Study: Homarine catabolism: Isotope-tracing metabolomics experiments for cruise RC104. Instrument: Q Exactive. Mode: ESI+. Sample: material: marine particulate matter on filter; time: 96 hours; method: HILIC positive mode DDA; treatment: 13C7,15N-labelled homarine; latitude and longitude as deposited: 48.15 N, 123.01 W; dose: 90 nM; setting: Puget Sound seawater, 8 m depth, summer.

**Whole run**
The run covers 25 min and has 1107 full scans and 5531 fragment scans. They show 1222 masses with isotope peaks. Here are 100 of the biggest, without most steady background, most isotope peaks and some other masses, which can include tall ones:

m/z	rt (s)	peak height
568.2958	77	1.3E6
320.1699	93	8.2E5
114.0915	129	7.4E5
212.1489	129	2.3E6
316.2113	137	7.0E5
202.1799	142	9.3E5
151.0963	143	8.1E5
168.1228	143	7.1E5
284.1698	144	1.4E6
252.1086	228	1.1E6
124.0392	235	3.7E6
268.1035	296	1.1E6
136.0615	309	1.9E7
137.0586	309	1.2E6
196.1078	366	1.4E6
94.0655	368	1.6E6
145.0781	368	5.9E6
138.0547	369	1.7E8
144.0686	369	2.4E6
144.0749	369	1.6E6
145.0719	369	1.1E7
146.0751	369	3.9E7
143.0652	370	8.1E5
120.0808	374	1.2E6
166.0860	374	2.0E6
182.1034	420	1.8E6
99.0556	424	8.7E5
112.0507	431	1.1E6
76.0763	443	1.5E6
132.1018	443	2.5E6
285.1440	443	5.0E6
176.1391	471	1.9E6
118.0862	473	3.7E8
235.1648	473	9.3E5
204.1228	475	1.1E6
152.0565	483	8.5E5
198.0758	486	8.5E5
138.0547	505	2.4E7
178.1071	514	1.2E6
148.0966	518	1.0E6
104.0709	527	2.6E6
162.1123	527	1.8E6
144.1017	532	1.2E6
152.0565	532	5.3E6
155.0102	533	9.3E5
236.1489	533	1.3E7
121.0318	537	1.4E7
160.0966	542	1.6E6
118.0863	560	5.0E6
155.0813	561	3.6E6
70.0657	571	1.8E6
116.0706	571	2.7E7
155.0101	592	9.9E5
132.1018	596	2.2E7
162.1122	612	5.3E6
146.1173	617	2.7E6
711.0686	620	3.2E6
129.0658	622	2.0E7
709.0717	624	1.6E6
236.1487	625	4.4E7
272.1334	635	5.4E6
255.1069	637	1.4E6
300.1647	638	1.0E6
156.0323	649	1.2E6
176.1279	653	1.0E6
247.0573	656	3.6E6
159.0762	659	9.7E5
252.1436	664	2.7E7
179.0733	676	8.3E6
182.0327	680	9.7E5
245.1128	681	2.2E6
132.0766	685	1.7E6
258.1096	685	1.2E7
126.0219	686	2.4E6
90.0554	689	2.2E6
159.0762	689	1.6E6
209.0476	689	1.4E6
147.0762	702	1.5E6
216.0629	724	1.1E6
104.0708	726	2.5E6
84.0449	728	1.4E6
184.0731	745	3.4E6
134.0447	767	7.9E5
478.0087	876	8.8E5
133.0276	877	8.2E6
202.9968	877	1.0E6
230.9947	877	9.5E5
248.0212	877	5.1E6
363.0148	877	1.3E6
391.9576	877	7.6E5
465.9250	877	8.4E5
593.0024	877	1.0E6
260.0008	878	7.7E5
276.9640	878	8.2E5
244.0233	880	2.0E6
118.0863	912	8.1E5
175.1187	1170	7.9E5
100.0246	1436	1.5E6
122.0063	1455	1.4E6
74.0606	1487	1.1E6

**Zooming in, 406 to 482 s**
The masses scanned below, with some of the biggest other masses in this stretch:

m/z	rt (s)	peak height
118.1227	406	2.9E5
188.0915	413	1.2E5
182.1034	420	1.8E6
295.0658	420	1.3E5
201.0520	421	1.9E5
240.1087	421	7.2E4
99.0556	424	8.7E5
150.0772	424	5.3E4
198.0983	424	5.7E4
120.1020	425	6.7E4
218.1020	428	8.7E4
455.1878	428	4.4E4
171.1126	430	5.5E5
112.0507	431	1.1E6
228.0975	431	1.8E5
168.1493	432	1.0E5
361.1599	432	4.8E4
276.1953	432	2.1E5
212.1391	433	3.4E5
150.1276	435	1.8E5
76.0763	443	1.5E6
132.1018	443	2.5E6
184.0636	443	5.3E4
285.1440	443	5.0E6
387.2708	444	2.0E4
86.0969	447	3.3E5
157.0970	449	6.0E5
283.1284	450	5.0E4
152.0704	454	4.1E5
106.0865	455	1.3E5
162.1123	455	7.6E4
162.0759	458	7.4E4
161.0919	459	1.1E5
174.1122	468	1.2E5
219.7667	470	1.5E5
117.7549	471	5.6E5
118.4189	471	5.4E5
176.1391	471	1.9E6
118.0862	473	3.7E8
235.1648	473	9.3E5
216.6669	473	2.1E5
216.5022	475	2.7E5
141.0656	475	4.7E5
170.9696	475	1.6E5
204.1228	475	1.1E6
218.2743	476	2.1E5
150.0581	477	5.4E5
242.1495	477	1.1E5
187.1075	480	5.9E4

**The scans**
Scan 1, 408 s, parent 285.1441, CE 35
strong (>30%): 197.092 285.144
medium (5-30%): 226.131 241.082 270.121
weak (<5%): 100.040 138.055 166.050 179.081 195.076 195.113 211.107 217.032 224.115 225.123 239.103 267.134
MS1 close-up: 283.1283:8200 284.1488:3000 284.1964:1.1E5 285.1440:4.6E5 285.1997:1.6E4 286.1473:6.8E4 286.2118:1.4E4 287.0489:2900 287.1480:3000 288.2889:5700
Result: [M+H]+, C13H20N2O5, CC=CNC1=C(OC)C(=NCC(=O)O)CC(O)(CO)C1, Palythene [level 2] Could also be CCC=NC1=C(OC)C(=NCC(=O)O)CC(O)(CO)C1.
Assigned peaks:
285.144: precursor
270.121: C12H18N2O5+•
267.134: C13H19N2O4+ (loss of H2O)
241.082: C10H13N2O5+ (loss of C3H8)
239.103: C11H15N2O4+ (loss of C2H6O)
226.131: C11H18N2O3+•
197.092: C9H13N2O3+ (loss of C4H8O2)
195.113: C10H15N2O2+ (loss of C3H6O3)
179.081: C9H11N2O2+ (loss of C4H10O3)
138.055: C7H8NO2+ (loss of C6H13NO3)

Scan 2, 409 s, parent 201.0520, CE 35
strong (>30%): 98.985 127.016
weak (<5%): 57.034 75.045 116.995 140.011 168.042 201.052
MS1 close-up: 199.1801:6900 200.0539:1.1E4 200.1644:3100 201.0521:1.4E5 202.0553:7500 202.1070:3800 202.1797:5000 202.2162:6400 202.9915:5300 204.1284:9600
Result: Likely formula C5H13O6P ([M+H]+, ion C5H14O6P+).
Possible structures for C5H13O6P [M+H]+ (probability):
2,3-dihydroxypropyl ethyl hydrogen phosphate, CCOP(=O)(O)OCC(O)CO: 0.39
1,3-dihydroxypropan-2-yl ethyl hydrogen phosphate, CCOP(=O)(O)OC(CO)CO: 0.19
none of these: 0.42
Assigned peaks:
201.052: precursor
127.016: C2H8O4P+ (loss of C3H6O2)
98.985: H4O4P+ (loss of C5H10O2)

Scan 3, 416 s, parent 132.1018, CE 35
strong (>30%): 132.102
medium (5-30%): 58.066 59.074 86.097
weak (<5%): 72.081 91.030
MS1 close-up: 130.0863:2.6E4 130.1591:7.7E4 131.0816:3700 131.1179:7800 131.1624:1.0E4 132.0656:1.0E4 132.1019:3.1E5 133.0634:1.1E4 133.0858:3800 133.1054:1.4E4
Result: The ion is C6H14NO2+.
Possible structures for C6H13NO2 [M+H]+ (probability):
Alanine betaine, CC(C(=O)[O-])[N+](C)(C)C: 0.27
none of these: 0.73
Assigned peaks:
132.102: precursor
86.097: C5H12N+ (loss of CH2O2)
72.081: C4H10N+ (loss of C2H4O2)
58.066: C3H8N+ (loss of C3H6O2)

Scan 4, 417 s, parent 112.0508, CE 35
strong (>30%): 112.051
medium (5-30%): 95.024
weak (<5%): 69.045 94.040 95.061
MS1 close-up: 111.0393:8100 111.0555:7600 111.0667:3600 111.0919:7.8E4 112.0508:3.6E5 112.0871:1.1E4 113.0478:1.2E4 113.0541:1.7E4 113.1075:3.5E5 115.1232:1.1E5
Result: Likely formula C4H5N3O ([M+H]+, ion C4H6N3O+).
Possible structures for C4H5N3O [M+H]+ (probability):
Cytosine, N=c1ccnc(O)[nH]1: 0.18
none of these: 0.82
Assigned peaks:
112.051: precursor
95.024: C4H3N2O+ (loss of NH3)
94.040: C4H4N3+ (loss of H2O)
69.045: C3H5N2+ (loss of HNCO)

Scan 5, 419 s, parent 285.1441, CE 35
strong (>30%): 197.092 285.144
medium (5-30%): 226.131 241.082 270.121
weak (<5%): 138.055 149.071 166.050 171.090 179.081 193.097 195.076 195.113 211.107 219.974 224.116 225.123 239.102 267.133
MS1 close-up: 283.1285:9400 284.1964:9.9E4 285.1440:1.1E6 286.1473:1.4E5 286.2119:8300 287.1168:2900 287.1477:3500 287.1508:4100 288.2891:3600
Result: [M+H]+ of Palythene (C13H20N2O5); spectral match. CC=CNC1=C(OC)C(=NCC(=O)O)CC(O)(CO)C1 The isomer CCC=NC1=C(OC)C(=NCC(=O)O)CC(O)(CO)C1 fits about as well.
Assigned peaks:
285.144: precursor
270.121: C12H18N2O5+•
241.082: C10H13N2O5+ (loss of C3H8)
239.102: C11H15N2O4+ (loss of C2H6O)
226.131: C11H18N2O3+•
197.092: C9H13N2O3+ (loss of C4H8O2)
195.113: C10H15N2O2+ (loss of C3H6O3)
179.081: C9H11N2O2+ (loss of C4H10O3)
138.055: C7H8NO2+ (loss of C6H13NO3)

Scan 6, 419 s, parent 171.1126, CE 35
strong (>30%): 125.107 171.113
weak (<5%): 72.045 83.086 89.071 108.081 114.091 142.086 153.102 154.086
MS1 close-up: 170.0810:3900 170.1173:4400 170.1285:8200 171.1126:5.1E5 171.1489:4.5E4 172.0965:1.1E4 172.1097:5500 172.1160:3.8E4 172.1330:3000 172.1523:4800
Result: Likely formula C8H14N2O2 ([M+H]+, ion C8H15N2O2+).
Assigned peaks:
171.113: precursor
154.086: C8H12NO2+ (loss of NH3)
125.107: C7H13N2+ (loss of CH2O2)
89.071: C3H9N2O+ (loss of C5H6O)
72.045: C3H6NO+ (loss of C5H9NO)

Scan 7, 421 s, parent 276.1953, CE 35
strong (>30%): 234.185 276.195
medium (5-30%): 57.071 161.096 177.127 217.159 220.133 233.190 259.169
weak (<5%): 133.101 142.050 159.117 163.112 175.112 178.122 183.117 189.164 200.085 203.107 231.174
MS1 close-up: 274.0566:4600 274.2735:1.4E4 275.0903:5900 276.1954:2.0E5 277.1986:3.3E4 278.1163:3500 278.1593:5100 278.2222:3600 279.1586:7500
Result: The ion is C17H26NO2+.
Possible structures for C17H25NO2 [M+H]+ (probability):
CC(C)(C)c1cc(C2CC(=O)N2)cc(C(C)(C)C)c1O (in silico): 0.10
3-(3,5-ditert-butyl-2-hydroxyphenyl)prop-2-enamide, CC(C)(C)c1cc(C=CC(N)=O)c(O)c(C(C)(C)C)c1: 0.03
none of these: 0.87
Assigned peaks:
276.195: precursor
259.169: C17H23O2+ (loss of NH3)
234.185: C15H24NO+ (loss of C2H2O)
233.190: C16H25O+ (loss of HNCO)
220.133: C13H18NO2+ (loss of C4H8)
217.159: C15H21O+ (loss of C2H5NO)
203.107: C13H15O2+ (loss of C4H11N)
177.127: C12H17O+ (loss of C5H9NO)
161.096: C11H13O+ (loss of C6H13NO)
57.071: C4H9+

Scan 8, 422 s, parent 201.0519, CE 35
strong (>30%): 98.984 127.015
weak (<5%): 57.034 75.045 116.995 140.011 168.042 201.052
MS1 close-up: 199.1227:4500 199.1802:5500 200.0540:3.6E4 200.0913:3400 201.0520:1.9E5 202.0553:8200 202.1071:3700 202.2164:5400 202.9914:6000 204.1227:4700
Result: Likely formula C5H13O6P ([M+H]+, ion C5H14O6P+).
Possible structures for C5H13O6P [M+H]+ (probability):
2,3-dihydroxypropyl ethyl hydrogen phosphate, CCOP(=O)(O)OCC(O)CO: 0.39
1,3-dihydroxypropan-2-yl ethyl hydrogen phosphate, CCOP(=O)(O)OC(CO)CO: 0.19
none of these: 0.42
Assigned peaks:
201.052: precursor
127.015: C2H8O4P+ (loss of C3H6O2)
98.984: H4O4P+ (loss of C5H10O2)

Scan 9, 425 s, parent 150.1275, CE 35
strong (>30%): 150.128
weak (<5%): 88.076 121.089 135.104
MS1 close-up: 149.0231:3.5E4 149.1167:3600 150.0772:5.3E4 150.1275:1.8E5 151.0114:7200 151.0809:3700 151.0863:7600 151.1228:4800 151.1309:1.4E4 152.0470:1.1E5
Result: The ion is C10H16N+.
Assigned peaks:
150.128: precursor
135.104: C9H13N+•
121.089: C8H11N+•

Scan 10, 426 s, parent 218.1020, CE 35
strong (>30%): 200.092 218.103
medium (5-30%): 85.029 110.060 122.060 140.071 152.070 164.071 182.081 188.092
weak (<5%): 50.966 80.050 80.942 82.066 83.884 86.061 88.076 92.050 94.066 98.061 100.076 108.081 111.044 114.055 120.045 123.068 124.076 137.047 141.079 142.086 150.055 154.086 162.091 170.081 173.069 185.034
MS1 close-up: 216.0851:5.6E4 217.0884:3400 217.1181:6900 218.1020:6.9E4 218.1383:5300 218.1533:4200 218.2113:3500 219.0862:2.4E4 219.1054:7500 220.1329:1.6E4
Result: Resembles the [M+H]+ spectrum of a known compound (CCCNC(C=O)C(O)C(O)C(O)CO, m/z 222.1336); the precursor differs by -H4. (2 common, 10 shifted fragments) Ion C9H16NO5+, neutral C9H15NO5. Treat the relationship as a lead only.
Assigned peaks:
218.103: precursor
200.092: C9H14NO4+ (loss of H2O)
182.081: C9H12NO3+ (loss of 2 H2O)
164.071: C9H10NO2+ (loss of 3 H2O)
154.086: C8H12NO2+ (loss of CH2O2 + H2O)
152.070: C8H10NO2+
140.071: C7H10NO2+ (loss of C2H6O3)
124.076: C7H10NO+ (loss of C2H6O4)
122.060: C7H8NO+
110.060: C6H8NO+ (loss of C3H8O4)
108.081: C7H10N+ (loss of C2H6O5)
100.076: C5H10NO+ (loss of C4H6O4)
98.061: C5H8NO+ (loss of C4H8O4)
94.066: C6H8N+ (loss of C3H8O5)
85.029: C4H5O2+ (loss of C5H11NO3)
82.066: C5H8N+ (loss of C4H8O5)

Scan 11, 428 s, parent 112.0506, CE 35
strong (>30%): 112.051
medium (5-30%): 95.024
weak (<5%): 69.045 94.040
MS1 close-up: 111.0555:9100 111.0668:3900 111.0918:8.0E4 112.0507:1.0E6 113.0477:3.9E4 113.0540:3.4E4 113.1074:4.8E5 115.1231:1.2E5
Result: The ion is C4H6N3O+. Class: Diazines. Possibly formed in the source.
Assigned peaks:
112.051: precursor
95.024: C4H3N2O+ (loss of NH3)
94.040: C4H4N3+ (loss of H2O)
69.045: C3H5N2+ (loss of HNCO)

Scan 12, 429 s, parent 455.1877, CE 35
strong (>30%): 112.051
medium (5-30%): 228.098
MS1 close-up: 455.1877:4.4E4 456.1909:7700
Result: The ion is C18H27N6O8+. Class: Pyrimidine nucleosides.
Assigned peaks:
228.098: C9H14N3O4+
112.051: C4H6N3O+

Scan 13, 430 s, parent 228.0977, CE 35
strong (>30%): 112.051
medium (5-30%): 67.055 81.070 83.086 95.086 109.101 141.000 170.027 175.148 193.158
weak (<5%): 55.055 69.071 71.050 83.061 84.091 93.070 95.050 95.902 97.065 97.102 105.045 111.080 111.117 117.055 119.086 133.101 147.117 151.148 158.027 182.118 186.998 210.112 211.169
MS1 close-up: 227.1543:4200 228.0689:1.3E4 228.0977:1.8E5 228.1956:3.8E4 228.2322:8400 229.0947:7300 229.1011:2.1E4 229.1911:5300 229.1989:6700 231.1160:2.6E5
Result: [M+H]+ of C9H13N3O4; a weak lead is Deoxycytidine, N=c1ccn(C2CC(O)C(CO)O2)c(O)n1 or something close to it.
Possible structures for C9H13N3O4 [M+H]+ (probability):
Deoxycytidine, N=c1ccn(C2CC(O)C(CO)O2)c(O)n1: 0.36
CC1OC(n2ccc(N)nc2=O)C(O)C1O: 0.04
Pentopyranine-C, N=c1ccn(C2OCC(O)CC2O)c(O)n1: 0.03
none of these: 0.57
Assigned peaks:
112.051: C4H6N3O+ (loss of C5H8O3)
109.101: C8H13+ (loss of CHN3O4)
95.086: C7H11+ (loss of C2H3N3O4)
83.086: C6H11+ (loss of C3H3N3O4)
81.070: C6H9+ (loss of C3H5N3O4)
67.055: C5H7+ (loss of C4H7N3O4)

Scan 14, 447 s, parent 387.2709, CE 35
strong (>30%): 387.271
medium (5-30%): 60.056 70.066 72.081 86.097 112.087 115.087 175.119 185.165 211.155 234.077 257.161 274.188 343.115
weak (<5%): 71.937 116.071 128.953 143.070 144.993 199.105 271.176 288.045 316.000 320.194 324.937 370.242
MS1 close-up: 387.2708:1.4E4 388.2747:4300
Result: Likely formula C17H34N6O4 ([M+H]+, ion C17H35N6O4+).
Possible structures for C17H34N6O4 [M+H]+ (probability):
isoleucylvalylarginine, CCC(C)C(N)C(=O)NC(C(=O)NC(CCCN=C(N)N)C(=O)O)C(C)C: 0.22
valylleucylarginine, CC(C)CC(NC(=O)C(N)C(C)C)C(=O)NC(CCCN=C(N)N)C(=O)O: 0.15
VIR, CCC(C)C(NC(=O)C(N)C(C)C)C(=O)NC(CCCN=C(N)N)C(=O)O: 0.07
leucylvalylarginine, CC(C)CC(N)C(=O)NC(C(=O)NC(CCCNC(=N)N)C(=O)O)C(C)C: 0.05
none of these: 0.51
Assigned peaks:
387.271: precursor
274.188: C11H24N5O3+ (loss of C6H11NO)
257.161: C11H21N4O3+ (loss of C6H14N2O)
211.155: C10H19N4O+ (loss of C7H16N2O3)
185.165: C10H21N2O+
175.119: C6H15N4O2+
143.070: C7H11O3+
116.071: C5H10NO2+
115.087: C5H11N2O+
112.087: C5H10N3+
86.097: C5H12N+
72.081: C4H10N+
70.066: C4H8N+

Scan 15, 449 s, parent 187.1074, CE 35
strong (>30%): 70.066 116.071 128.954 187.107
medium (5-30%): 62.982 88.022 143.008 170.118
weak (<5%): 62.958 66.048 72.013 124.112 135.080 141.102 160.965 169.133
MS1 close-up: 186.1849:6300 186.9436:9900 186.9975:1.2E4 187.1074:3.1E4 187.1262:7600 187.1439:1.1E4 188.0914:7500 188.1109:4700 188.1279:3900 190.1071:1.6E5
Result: Likely formula C8H14N2O3 ([M+H]+, ion C8H15N2O3+).
Possible structures for C8H14N2O3 [M+H]+ (probability):
Alanyl-proline, CC(N)C(=O)N1CCCC1C(=O)O: 0.43
1-[2-(methylamino)acetyl]pyrrolidine-2-carboxylic acid, CNCC(=O)N1CCCC1C(=O)O: 0.04
none of these: 0.53
Assigned peaks:
187.107: precursor
116.071: C5H10NO2+ (loss of C3H5NO)
70.066: C4H8N+ (loss of C4H7NO3)

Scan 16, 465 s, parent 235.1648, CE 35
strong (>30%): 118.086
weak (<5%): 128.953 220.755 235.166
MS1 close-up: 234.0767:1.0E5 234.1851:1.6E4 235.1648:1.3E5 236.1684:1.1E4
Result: The ion is C10H23N2O4+.
Assigned peaks:
235.166: precursor
118.086: C5H12NO2+ (loss of C5H11NO2)

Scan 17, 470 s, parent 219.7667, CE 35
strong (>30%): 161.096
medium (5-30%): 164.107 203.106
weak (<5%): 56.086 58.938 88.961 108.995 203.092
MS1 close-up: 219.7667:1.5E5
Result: Not annotated.

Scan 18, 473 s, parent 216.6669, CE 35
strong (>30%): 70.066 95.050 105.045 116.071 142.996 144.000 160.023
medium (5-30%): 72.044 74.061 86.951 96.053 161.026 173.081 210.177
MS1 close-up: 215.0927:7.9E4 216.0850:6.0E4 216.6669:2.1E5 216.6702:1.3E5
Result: No confident match or formula.

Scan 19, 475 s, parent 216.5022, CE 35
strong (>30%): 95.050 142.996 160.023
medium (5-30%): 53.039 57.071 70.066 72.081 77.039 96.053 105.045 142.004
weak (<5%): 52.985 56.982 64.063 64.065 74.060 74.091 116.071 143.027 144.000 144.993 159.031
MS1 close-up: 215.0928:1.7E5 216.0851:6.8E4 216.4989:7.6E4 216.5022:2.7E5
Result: No confident match or formula.

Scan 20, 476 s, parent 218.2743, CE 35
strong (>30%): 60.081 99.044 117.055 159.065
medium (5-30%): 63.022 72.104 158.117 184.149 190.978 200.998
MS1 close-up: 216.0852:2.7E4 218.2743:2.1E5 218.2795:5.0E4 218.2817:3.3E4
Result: Unassigned.

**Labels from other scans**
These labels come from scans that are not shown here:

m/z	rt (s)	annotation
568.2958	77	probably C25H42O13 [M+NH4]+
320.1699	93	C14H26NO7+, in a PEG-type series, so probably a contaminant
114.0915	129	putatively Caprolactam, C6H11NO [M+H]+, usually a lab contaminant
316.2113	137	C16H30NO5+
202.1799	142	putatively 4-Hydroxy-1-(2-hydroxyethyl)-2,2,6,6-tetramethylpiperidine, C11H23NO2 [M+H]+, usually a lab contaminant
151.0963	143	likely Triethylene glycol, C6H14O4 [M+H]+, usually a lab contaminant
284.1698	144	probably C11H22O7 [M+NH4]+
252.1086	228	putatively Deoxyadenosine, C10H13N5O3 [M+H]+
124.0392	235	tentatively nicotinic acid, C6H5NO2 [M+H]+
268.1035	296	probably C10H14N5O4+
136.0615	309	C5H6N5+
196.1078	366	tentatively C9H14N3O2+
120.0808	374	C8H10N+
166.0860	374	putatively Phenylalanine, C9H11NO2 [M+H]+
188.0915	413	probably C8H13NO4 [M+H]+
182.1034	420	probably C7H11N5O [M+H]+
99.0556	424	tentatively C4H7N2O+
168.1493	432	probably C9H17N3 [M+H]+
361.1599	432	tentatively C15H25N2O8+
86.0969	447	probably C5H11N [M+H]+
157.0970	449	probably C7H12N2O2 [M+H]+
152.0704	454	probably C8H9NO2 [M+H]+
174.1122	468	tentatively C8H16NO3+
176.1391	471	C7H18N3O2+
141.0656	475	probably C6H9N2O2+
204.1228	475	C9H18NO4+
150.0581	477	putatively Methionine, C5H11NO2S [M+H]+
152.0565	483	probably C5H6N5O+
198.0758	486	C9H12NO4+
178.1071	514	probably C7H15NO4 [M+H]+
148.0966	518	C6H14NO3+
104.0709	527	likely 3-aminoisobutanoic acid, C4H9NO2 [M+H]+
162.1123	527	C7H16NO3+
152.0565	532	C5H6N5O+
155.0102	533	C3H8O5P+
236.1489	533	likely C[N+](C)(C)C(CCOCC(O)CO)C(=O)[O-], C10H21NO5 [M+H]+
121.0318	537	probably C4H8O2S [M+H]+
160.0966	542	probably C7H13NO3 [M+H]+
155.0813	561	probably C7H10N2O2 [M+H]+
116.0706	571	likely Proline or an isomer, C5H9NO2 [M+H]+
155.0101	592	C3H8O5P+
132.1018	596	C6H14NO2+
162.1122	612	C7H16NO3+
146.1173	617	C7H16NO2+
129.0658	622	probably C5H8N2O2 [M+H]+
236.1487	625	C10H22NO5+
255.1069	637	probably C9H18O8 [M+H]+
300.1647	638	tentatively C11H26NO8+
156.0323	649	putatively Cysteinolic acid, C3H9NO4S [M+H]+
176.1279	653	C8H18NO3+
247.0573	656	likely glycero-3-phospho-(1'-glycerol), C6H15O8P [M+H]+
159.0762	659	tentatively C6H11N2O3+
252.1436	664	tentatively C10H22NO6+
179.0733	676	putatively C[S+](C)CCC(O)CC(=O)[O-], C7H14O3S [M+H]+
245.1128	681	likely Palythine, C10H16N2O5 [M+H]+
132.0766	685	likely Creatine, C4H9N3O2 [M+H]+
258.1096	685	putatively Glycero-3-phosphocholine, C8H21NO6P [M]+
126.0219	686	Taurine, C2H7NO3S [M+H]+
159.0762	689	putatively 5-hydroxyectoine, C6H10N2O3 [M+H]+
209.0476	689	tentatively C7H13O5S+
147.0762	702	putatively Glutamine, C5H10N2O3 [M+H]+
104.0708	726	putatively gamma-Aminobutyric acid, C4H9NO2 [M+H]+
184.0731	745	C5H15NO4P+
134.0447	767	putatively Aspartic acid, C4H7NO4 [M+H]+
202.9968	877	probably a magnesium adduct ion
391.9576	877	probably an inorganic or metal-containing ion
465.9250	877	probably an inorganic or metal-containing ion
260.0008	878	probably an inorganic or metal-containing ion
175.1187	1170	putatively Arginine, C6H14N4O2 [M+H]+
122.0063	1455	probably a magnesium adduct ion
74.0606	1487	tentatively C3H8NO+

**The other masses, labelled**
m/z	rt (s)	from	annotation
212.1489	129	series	likely a PEG-type polymer or detergent, one of a series 44.026 Da apart in neutral mass
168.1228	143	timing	probably [M+NH4]+ of the molecule that gives 151.0963 (likely Triethylene glycol), usually a lab contaminant
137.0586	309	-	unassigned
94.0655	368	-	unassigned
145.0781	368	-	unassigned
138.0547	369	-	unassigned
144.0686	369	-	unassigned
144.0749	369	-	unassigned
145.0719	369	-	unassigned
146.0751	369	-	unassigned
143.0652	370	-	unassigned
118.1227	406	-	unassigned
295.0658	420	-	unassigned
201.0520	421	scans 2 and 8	probably C5H13O6P [M+H]+
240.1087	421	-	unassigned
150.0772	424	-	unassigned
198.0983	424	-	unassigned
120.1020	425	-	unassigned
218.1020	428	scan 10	probably C9H15NO5 [M+H]+
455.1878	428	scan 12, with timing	probably [2M+H]+ of the molecule that gives 228.0975 (tentatively Deoxycytidine or an isomer)
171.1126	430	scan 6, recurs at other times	probably C8H14N2O2 [M+H]+ (perhaps background, or a peak's tail)
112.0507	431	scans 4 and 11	probably C4H5N3O [M+H]+
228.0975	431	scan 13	tentatively Deoxycytidine or an isomer, C9H13N3O4 [M+H]+
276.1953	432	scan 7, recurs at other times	C17H26NO2+ (perhaps background, or a peak's tail)
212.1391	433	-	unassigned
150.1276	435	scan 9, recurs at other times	C10H16N+ (perhaps background, or a peak's tail)
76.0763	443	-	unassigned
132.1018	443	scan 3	C6H14NO2+
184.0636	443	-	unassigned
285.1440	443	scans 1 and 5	putatively Palythene or an isomer, C13H20N2O5 [M+H]+
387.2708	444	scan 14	probably C17H34N6O4 [M+H]+
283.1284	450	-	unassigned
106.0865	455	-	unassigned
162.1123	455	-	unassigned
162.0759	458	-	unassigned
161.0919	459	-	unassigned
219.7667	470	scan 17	unassigned
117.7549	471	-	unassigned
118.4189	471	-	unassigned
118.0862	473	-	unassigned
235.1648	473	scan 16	C10H23N2O4+
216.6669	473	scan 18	unassigned
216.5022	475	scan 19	unassigned
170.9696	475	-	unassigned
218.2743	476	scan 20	unassigned
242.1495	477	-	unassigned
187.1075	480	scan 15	probably C8H14N2O3 [M+H]+
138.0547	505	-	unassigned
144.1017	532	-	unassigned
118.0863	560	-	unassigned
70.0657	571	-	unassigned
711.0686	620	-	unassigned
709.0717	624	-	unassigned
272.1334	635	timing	probably [M+NH4]+ of the molecule that gives 255.1069 (C9H18O8)
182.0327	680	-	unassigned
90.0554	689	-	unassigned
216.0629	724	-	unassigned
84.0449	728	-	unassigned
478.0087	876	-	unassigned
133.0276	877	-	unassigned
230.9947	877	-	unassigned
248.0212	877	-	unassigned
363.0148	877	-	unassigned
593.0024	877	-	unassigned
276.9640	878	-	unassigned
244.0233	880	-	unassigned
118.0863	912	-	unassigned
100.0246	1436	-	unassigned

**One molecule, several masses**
- At 143 s, 2 masses probably come from one molecule, likely Triethylene glycol (C6H14O4), usually a lab contaminant: 151.0963 [M+H]+ and 168.1228 [M+NH4]+.
- At 431 s, 2 masses probably come from one molecule, tentatively Deoxycytidine or an isomer (C9H13N3O4): 228.0975 [M+H]+ and 455.1878 [2M+H]+.
- At 637 s, 2 masses probably come from one molecule, C9H18O8: 255.1069 [M+H]+ and 272.1334 [M+NH4]+.